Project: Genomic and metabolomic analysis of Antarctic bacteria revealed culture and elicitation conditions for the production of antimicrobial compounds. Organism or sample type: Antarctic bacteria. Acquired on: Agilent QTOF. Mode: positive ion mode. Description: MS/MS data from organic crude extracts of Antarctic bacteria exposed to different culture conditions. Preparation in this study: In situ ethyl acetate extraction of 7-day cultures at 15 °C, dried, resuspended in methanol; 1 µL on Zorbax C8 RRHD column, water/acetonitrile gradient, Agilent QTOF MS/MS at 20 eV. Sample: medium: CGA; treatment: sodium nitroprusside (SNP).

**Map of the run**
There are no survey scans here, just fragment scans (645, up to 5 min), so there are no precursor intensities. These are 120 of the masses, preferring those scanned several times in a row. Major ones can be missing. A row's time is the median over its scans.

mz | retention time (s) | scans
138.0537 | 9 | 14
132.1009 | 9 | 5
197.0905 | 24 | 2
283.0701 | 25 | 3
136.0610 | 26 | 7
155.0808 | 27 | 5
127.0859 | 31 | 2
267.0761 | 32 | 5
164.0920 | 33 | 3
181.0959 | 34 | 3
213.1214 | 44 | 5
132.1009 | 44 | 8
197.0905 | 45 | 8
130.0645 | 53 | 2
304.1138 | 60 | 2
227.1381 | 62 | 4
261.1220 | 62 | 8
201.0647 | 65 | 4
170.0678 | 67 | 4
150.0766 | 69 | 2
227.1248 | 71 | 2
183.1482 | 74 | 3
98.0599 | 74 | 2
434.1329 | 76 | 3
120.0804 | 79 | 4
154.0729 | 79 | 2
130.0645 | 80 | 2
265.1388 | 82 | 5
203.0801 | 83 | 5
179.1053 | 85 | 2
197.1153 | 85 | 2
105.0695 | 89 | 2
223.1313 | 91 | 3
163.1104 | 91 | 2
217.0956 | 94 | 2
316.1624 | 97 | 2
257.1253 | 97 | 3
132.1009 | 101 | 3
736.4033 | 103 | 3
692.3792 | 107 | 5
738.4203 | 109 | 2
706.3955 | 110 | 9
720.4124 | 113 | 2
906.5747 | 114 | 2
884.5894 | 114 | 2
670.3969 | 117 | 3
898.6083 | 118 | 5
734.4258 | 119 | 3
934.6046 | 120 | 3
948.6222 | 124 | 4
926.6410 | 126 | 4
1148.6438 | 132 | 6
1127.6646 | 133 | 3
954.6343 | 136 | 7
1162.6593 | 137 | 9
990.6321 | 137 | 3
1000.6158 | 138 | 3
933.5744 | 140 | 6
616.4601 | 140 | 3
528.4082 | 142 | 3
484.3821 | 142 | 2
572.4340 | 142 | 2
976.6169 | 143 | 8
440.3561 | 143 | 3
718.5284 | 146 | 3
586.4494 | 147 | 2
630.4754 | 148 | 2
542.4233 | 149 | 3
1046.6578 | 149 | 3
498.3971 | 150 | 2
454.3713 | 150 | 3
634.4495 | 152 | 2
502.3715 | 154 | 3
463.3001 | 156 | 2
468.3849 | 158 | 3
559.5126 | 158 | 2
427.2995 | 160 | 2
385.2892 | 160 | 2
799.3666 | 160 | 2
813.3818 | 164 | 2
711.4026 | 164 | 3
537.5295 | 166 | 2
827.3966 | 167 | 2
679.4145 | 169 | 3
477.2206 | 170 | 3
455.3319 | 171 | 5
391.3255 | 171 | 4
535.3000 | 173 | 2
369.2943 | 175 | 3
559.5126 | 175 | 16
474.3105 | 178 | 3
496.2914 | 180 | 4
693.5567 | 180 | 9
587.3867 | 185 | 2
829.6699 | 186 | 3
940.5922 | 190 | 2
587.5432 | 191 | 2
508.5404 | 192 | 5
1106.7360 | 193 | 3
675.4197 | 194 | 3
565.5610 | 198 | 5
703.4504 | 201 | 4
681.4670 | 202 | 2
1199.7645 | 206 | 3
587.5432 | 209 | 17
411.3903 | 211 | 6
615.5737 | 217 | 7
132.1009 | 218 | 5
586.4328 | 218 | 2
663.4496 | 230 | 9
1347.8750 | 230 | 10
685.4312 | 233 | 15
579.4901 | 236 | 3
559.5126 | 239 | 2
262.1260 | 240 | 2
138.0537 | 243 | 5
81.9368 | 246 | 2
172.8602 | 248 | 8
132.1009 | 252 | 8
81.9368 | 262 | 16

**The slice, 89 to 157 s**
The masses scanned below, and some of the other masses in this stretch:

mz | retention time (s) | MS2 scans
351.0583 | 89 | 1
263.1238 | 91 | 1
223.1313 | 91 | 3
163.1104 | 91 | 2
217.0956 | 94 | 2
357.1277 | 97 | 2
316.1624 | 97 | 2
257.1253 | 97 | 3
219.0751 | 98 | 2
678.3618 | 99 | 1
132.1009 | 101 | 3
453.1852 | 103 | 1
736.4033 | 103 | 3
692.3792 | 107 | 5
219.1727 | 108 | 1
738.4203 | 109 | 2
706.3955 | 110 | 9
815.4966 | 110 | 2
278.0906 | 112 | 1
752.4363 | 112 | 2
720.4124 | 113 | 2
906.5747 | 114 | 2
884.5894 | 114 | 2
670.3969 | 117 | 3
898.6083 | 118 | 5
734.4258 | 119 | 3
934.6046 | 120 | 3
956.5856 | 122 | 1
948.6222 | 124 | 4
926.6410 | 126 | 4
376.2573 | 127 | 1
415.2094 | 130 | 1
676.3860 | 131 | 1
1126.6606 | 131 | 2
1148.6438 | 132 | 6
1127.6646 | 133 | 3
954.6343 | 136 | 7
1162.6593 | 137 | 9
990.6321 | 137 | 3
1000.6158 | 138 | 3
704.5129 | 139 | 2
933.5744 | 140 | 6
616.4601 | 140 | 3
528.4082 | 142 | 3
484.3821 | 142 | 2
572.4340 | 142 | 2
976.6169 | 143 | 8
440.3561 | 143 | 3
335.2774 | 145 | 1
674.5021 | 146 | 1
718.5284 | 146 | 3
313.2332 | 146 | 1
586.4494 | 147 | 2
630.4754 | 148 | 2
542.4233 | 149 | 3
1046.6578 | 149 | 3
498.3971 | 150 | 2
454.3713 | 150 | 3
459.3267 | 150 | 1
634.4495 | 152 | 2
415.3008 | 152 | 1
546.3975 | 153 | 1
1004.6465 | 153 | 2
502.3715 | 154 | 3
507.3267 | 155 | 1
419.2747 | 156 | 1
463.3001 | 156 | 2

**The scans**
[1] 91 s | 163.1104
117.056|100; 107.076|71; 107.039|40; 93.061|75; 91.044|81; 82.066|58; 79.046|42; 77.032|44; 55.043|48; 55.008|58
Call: No confident formula. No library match.

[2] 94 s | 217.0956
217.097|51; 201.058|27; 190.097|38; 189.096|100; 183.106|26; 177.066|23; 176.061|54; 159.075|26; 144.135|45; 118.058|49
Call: Ion formula probably C12H13N2O2+. This scan alone may not settle the call. Some main peaks are unassigned, so the spectrum may be mixed.

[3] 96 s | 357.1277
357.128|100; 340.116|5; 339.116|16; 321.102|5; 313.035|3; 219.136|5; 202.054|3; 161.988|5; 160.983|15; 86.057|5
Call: Ion formula probably C18H22NaO6+.

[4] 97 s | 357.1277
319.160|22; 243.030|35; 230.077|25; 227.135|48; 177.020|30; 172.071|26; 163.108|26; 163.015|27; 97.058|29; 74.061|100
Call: By mass alone: 74.061 C3H8NO+. No confident formula. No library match.

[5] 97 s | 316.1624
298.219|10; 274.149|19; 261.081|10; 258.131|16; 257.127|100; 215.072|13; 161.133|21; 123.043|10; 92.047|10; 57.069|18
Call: By mass alone: 57.069 C4H9+. No confident formula. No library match.

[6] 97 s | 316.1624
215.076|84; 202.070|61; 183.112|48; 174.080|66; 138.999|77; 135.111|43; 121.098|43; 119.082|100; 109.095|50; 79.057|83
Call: By mass alone: 135.111 C5H15N2O2+. No confident formula. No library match.

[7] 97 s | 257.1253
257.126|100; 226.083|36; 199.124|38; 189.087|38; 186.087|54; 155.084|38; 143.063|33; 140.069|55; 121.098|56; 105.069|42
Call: Precursor loses CH5N to 226.083. No confident formula. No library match.

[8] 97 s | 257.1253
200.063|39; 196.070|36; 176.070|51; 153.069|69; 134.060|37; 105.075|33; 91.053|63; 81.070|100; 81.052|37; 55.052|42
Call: By mass alone: 81.070 C6H9+. No confident formula. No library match.

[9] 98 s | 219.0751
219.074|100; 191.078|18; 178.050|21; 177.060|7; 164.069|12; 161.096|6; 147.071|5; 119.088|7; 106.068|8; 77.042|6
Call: No confident formula. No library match.

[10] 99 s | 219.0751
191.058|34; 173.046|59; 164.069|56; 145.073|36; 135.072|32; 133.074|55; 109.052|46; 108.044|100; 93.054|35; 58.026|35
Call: Precursor loses C3H2O3 to 133.074. Formula candidates: C11H11N2O3+, score 0.85. The first would be C11H10N2O3 as [M+H]+. Under C11H11N2O3+: fragments: 164.069 C9H10NO2+, 133.074 C8H9N2+, 108.044 C6H6NO+. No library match.

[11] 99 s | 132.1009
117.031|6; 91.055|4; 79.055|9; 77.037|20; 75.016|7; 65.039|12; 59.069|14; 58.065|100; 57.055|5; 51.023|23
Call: C6H14NO2+; most likely C6H13NO2 as [M+H]+. No structure assigned. This scan alone may not settle the call. Estimated probability 0.82.
Assigned peaks:
- 79.055 = C6H7+
- 65.039 = C5H5+
- 58.065 = C3H8N+
- 51.023 = C4H3+

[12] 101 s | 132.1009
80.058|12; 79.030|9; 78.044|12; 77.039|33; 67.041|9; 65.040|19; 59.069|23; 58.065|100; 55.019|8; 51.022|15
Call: C6H14NO2+; most likely C6H13NO2 as [M+H]+. No structure assigned. This scan alone may not settle the call. Estimated probability 0.82.
Assigned peaks:
- 65.040 = C5H5+
- 58.065 = C3H8N+
- 55.019 = C3H3O+
- 51.022 = C4H3+

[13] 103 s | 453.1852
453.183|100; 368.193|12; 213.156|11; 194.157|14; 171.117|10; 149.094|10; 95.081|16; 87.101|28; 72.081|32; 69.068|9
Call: By mass alone: 171.117 C13H15+, 72.081 C4H10N+, 69.068 C5H9+. No confident formula. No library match.

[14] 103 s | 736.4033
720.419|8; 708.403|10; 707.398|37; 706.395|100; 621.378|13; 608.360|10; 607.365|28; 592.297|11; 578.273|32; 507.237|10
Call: Precursor loses CH2O to 706.395, C5H7NO3 to 607.365. No confident formula. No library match.

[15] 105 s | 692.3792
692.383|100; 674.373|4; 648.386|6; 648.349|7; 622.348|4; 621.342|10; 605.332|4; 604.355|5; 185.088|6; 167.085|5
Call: Precursor loses H2O to 674.373, CO2 to 648.386. No confident formula. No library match.

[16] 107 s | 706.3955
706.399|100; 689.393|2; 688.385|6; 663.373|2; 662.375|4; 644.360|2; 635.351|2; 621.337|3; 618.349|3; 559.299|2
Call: Precursor loses H2O to 688.385. Formula candidates: C44H53FN3O4+, score 0.74; C47H52N3O3+, score 0.17. The first would be C44H52FN3O4 as [M+H]+. Under C44H53FN3O4+: assigned ions: 688.385 C44H51FN3O3+, 662.375 C42H49FN3O3+, 644.360 C42H47FN3O2+, 635.351 C42H48FO4+, 621.337 C41H46FO4+. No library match.

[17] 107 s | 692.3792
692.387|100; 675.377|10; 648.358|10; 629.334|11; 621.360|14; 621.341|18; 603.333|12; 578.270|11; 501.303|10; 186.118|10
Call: Formula candidates: C40H54NO9+, score 0.12. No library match.

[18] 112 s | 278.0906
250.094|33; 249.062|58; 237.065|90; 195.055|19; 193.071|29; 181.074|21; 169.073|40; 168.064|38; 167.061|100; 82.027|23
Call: Precursor loses CO to 250.094. No confident formula. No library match.

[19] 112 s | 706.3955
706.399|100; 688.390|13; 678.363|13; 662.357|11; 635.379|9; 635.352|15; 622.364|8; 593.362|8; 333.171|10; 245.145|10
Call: Precursor loses H2O to 688.390, C2H4 to 678.363. No confident formula. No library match.

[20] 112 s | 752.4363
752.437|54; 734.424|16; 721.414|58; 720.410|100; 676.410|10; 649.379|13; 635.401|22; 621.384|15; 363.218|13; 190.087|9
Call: Precursor loses H2O to 734.424, CH4O to 720.410. Formula candidates: C43H62NO10+, score 0.35. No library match.

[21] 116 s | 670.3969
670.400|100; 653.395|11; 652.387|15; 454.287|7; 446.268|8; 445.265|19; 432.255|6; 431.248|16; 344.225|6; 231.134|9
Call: Precursor loses H2O to 652.387. Formula candidates: C42H51F3N3O+, score 0.88. The first would be C42H50F3N3O as [M+H]+. Under C42H51F3N3O+: assigned product ions: 652.387 C42H49F3N3+, 231.134 C13H18F3+. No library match.

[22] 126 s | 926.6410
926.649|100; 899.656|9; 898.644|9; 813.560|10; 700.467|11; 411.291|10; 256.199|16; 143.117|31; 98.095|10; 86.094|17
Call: Precursor loses CO to 898.644. By mass alone: 98.095 C6H12N+. No confident formula. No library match.

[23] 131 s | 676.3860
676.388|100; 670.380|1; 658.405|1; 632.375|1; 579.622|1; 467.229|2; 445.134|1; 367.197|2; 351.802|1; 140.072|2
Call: Ion formula probably C32H55N5NaO9+. Another ion of the same compound would help confirm this. Estimated probability 0.71.
Assigned peaks:
- 676.388 = precursor
- 467.229 = C24H35O9+

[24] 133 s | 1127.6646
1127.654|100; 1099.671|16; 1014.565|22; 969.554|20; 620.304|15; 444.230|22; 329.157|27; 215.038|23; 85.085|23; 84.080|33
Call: Precursor loses CO to 1099.671. By mass alone: 84.080 C5H10N+. No confident formula. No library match.

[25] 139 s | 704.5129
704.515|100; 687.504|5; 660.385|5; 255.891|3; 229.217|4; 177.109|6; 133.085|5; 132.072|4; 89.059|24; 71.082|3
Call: Ion formula probably C34H74NO13+. Estimated probability 0.53.
Assigned peaks:
- 704.515 = precursor
- 229.217 = C14H29O2+
- 133.085 = C6H13O3+
- 89.059 = C4H9O2+
Chance of each structure for C34H70O13 [M+NH4]+:
- 0.16 CCCCCCCCCCOCCOCCOCCOCCOCCOCCOCCOCCOCCOCCOCCOCCO
- 0.84 other

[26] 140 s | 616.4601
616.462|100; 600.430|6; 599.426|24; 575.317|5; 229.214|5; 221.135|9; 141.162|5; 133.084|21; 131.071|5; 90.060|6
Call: C30H66NO11+; most likely C30H62O11 as [M+NH4]+. No structure assigned.

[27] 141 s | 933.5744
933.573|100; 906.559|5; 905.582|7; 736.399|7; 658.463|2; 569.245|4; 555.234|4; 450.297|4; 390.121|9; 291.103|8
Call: Precursor loses HCN to 906.559, CO to 905.582. No confident formula. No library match.

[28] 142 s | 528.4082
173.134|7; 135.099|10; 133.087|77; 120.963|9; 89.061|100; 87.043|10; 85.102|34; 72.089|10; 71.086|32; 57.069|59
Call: Tentatively CCCCCCCCCCOCCOCCOCCOCCOCCOCCOCCOCCO or a related isomer (C26H54O9, [M+NH4]+). Estimated probability 0.69. Class: Organooxygen compounds.
Assigned peaks:
- 133.087 = C6H13O3+
- 89.061 = C4H9O2+
- 87.043 = C4H7O2+
- 85.102 = C6H13+
- 71.086 = C5H11+
- 57.069 = C4H9+

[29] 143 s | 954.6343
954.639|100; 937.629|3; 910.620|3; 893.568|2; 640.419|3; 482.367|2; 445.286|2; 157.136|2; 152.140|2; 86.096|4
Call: By mass alone: 86.096 C5H12N+. No confident formula. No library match.

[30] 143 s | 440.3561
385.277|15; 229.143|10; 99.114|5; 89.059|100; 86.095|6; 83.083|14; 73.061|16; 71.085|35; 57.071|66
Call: C22H50NO7+; most likely C22H46O7 as [M+NH4]+. No structure assigned. Estimated probability 0.78. Class: Organooxygen compounds.
Assigned peaks:
- 229.143 = C12H21O4+
- 89.059 = C4H9O2+
- 71.085 = C5H11+
- 57.071 = C4H9+
Chance of each structure for C22H46O7 [M+NH4]+:
- 0.50 CCCCCCCCCCOCCOCCOCCOCCOCCOCCO
- 0.50 other

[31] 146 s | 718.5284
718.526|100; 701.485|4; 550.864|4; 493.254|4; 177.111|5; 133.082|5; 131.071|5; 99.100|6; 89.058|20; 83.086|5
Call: Ion formula probably C35H76NO13+.

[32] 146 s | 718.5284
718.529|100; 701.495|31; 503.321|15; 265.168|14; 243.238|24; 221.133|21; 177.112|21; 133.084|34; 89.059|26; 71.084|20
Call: Ion formula probably C35H76NO13+. Estimated probability 0.75.
Assigned peaks:
- 718.529 = precursor
- 221.133 = C17H17+
- 177.112 = C8H17O4+
- 133.084 = C6H13O3+
- 89.059 = C4H9O2+
- 71.084 = C5H11+

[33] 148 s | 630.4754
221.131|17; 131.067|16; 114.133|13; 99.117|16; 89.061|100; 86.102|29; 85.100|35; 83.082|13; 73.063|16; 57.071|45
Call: Tentatively CCCCCCCCCCCOCCOCCOCCOCCOCCOCCOCCOCCOCCOCCO or a related isomer (C31H64O11, [M+NH4]+). Estimated probability 0.66. Class: Organooxygen compounds.
Assigned peaks:
- 221.131 = C17H17+
- 99.117 = C7H15+
- 89.061 = C4H9O2+
- 85.100 = C6H13+
- 57.071 = C4H9+

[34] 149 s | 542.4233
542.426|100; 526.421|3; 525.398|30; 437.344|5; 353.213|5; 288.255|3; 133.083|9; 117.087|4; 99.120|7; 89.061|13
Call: C27H60NO9+; most likely C27H56O9 as [M+NH4]+. No structure assigned. This scan alone may not settle the call. Estimated probability 0.71.
Assigned peaks:
- 542.426 = precursor
- 525.398 = C27H57O9+
- 437.344 = C23H49O7+
- 288.255 = C16H34NO3+
- 89.061 = C4H9O2+
Chance of each structure for C27H56O9 [M+NH4]+:
- 0.31 CCCCCCCCCCCOCCOCCOCCOCCOCCOCCOCCOCCO
- 0.17 CCCCCCCCCCCCOCOCCOCCOCCOCCOCCOCCOCCO
- 0.03 CCCCCCOCCOCCOCCOCCOCCOCCOCCOCCOCCCCC
- 0.03 1,3-bis[2-[2-(2-hexoxyethoxy)ethoxy]ethoxy]propan-2-ol, CCCCCCOCCOCCOCCOCC(O)COCCOCCOCCOCCCCCC
- 0.03 CCCCCCCOCCOCCOCCOCCOCCOCCOCCOCCOCCCC
- 0.43 other

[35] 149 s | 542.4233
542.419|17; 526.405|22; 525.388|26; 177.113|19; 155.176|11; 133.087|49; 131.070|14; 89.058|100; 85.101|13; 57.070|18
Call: C27H60NO9+; most likely C27H56O9 as [M+NH4]+. No structure assigned. Estimated probability 0.81. Class: Organooxygen compounds.
Assigned peaks:
- 542.419 = precursor
- 177.113 = C8H17O4+
- 133.087 = C6H13O3+
- 131.070 = C6H11O3+
- 89.058 = C4H9O2+
- 85.101 = C6H13+
- 57.070 = C4H9+
Chance of each structure for C27H56O9 [M+NH4]+:
- 0.38 CCCCCCCCCCCOCCOCCOCCOCCOCCOCCOCCOCCO
- 0.17 CCCCCCCCCCCCOCOCCOCCOCCOCCOCCOCCOCCO
- 0.04 CCCCCCOCCOCCOCCOCCOCCOCCOCCOCCOCCCCC
- 0.41 other

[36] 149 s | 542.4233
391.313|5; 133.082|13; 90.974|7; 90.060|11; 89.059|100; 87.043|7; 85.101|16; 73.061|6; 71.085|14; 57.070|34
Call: Tentatively CCCCCCCCCCCOCCOCCOCCOCCOCCOCCOCCOCCO or a related isomer (C27H56O9, [M+NH4]+). Estimated probability 0.58. Class: Organooxygen compounds.
Assigned peaks:
- 89.059 = C4H9O2+
- 87.043 = C4H7O2+
- 85.101 = C6H13+
- 71.085 = C5H11+
- 57.070 = C4H9+

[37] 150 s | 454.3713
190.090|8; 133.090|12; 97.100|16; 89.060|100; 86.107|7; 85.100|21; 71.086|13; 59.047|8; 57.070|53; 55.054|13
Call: Tentatively CCCCCCCCCCCOCCOCCOCCOCCOCCOCCO or a related isomer (C23H48O7, [M+NH4]+). Estimated probability 0.51. Class: Organooxygen compounds.
Assigned peaks:
- 97.100 = C7H13+
- 89.060 = C4H9O2+
- 85.100 = C6H13+
- 71.086 = C5H11+
- 57.070 = C4H9+
- 55.054 = C4H7+

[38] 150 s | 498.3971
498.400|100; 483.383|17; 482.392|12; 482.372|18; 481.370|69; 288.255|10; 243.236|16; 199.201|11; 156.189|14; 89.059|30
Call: The ion is C25H56NO8+. This scan alone may not settle the call.

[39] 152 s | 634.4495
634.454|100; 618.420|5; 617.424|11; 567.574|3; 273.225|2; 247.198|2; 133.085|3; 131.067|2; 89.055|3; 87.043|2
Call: Ion formula probably C33H64NO10+. Estimated probability 0.88.
Assigned peaks:
- 634.454 = precursor
- 618.420 = C32H60NO10+
- 617.424 = C33H61O10+
- 133.085 = C6H13O3+
- 87.043 = C4H7O2+

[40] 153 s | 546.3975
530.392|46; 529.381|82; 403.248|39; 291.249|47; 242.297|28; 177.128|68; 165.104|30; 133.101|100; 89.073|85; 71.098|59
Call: The ion is C29H56NO8+. This scan alone may not settle the call. Some main peaks are unassigned, so the spectrum may be mixed.

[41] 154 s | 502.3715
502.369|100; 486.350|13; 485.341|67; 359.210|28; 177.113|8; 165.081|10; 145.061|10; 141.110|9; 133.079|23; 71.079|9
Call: Ion formula probably C27H52NO7+. This scan alone may not settle the call.

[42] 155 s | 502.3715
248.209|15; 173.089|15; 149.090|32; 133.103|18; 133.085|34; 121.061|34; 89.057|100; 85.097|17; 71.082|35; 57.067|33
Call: Ion formula probably C27H52NO7+. This scan alone may not settle the call. Some main peaks are unassigned, so the spectrum may be mixed.

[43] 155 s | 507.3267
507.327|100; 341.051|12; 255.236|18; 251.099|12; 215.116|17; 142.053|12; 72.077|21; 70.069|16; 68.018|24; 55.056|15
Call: Ion formula probably C27H48NaO7+. Another ion of the same compound would help confirm this. Some main peaks are unassigned, so the spectrum may be mixed.

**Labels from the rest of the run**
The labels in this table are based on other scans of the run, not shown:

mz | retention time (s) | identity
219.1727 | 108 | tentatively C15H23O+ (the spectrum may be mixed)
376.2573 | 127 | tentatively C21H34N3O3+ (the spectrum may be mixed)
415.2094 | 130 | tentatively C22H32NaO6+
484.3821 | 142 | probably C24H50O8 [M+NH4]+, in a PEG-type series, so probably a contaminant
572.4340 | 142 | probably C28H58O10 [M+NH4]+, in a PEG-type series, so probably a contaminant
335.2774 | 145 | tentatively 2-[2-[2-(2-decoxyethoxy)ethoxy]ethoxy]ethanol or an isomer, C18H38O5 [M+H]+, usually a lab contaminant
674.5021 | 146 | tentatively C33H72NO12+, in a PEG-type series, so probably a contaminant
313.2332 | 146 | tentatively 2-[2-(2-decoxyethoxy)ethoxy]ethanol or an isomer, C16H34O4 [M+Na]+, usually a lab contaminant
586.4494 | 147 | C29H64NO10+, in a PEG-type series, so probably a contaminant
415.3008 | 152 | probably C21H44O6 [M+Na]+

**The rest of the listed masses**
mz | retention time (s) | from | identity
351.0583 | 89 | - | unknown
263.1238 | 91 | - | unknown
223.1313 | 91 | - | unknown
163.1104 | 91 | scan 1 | unknown
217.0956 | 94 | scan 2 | tentatively C12H13N2O2+ (the spectrum may be mixed)
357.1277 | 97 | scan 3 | tentatively C18H22NaO6+
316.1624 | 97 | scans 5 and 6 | unknown
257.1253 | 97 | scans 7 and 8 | unknown
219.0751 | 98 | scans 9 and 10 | unknown
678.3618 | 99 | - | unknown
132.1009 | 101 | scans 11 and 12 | probably C6H13NO2 [M+H]+
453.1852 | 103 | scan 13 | unknown
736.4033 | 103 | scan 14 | unknown
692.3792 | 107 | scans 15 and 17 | unknown
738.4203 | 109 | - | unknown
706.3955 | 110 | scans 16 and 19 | unknown
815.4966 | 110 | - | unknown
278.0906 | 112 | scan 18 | unknown
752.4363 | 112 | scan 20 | unknown
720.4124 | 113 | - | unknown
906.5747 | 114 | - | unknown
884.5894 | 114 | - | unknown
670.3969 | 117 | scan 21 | unknown
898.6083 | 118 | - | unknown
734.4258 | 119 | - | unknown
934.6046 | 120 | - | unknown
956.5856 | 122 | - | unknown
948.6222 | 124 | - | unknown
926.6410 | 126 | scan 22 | unknown
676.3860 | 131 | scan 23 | tentatively C32H55N5NaO9+
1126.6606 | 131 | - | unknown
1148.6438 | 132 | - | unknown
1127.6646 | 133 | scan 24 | unknown
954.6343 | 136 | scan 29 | unknown
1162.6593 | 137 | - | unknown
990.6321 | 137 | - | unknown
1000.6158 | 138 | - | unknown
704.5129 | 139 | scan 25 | tentatively C34H74NO13+
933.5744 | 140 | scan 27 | unknown
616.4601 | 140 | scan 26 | probably C30H62O11 [M+NH4]+, in a PEG-type series, so probably a contaminant
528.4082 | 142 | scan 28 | tentatively CCCCCCCCCCOCCOCCOCCOCCOCCOCCOCCOCCO or an isomer, C26H54O9 [M+NH4]+, usually a lab contaminant
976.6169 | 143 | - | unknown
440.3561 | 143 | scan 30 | probably C22H46O7 [M+NH4]+, in a PEG-type series, so probably a contaminant
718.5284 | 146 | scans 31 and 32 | tentatively C35H76NO13+, in a PEG-type series, so probably a contaminant
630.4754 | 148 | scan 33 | tentatively CCCCCCCCCCCOCCOCCOCCOCCOCCOCCOCCOCCOCCOCCO or an isomer, C31H64O11 [M+NH4]+, usually a lab contaminant
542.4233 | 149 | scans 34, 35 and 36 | tentatively CCCCCCCCCCCOCCOCCOCCOCCOCCOCCOCCOCCO or an isomer, C27H56O9 [M+NH4]+, usually a lab contaminant
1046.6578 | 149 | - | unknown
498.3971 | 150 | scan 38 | probably C25H56NO8+, in a PEG-type series, so probably a contaminant
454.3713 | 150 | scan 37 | tentatively CCCCCCCCCCCOCCOCCOCCOCCOCCOCCO or an isomer, C23H48O7 [M+NH4]+, usually a lab contaminant
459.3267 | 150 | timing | probably [M+Na]+ of the molecule that gives 454.3713 (tentatively CCCCCCCCCCCOCCOCCOCCOCCOCCOCCO or an isomer), usually a lab contaminant
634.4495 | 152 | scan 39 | tentatively C33H64NO10+
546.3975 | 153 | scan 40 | probably C29H56NO8+ (the spectrum may be mixed)
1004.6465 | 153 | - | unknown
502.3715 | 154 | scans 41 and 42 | tentatively C27H52NO7+
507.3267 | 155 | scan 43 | tentatively C27H48NaO7+ (the spectrum may be mixed)
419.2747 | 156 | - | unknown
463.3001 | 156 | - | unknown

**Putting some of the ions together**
- At 150 s, 2 masses probably come from one molecule, tentatively CCCCCCCCCCCOCCOCCOCCOCCOCCOCCO or an isomer (C23H48O7), usually a lab contaminant: 454.3713 [M+NH4]+ and 459.3267 [M+Na]+.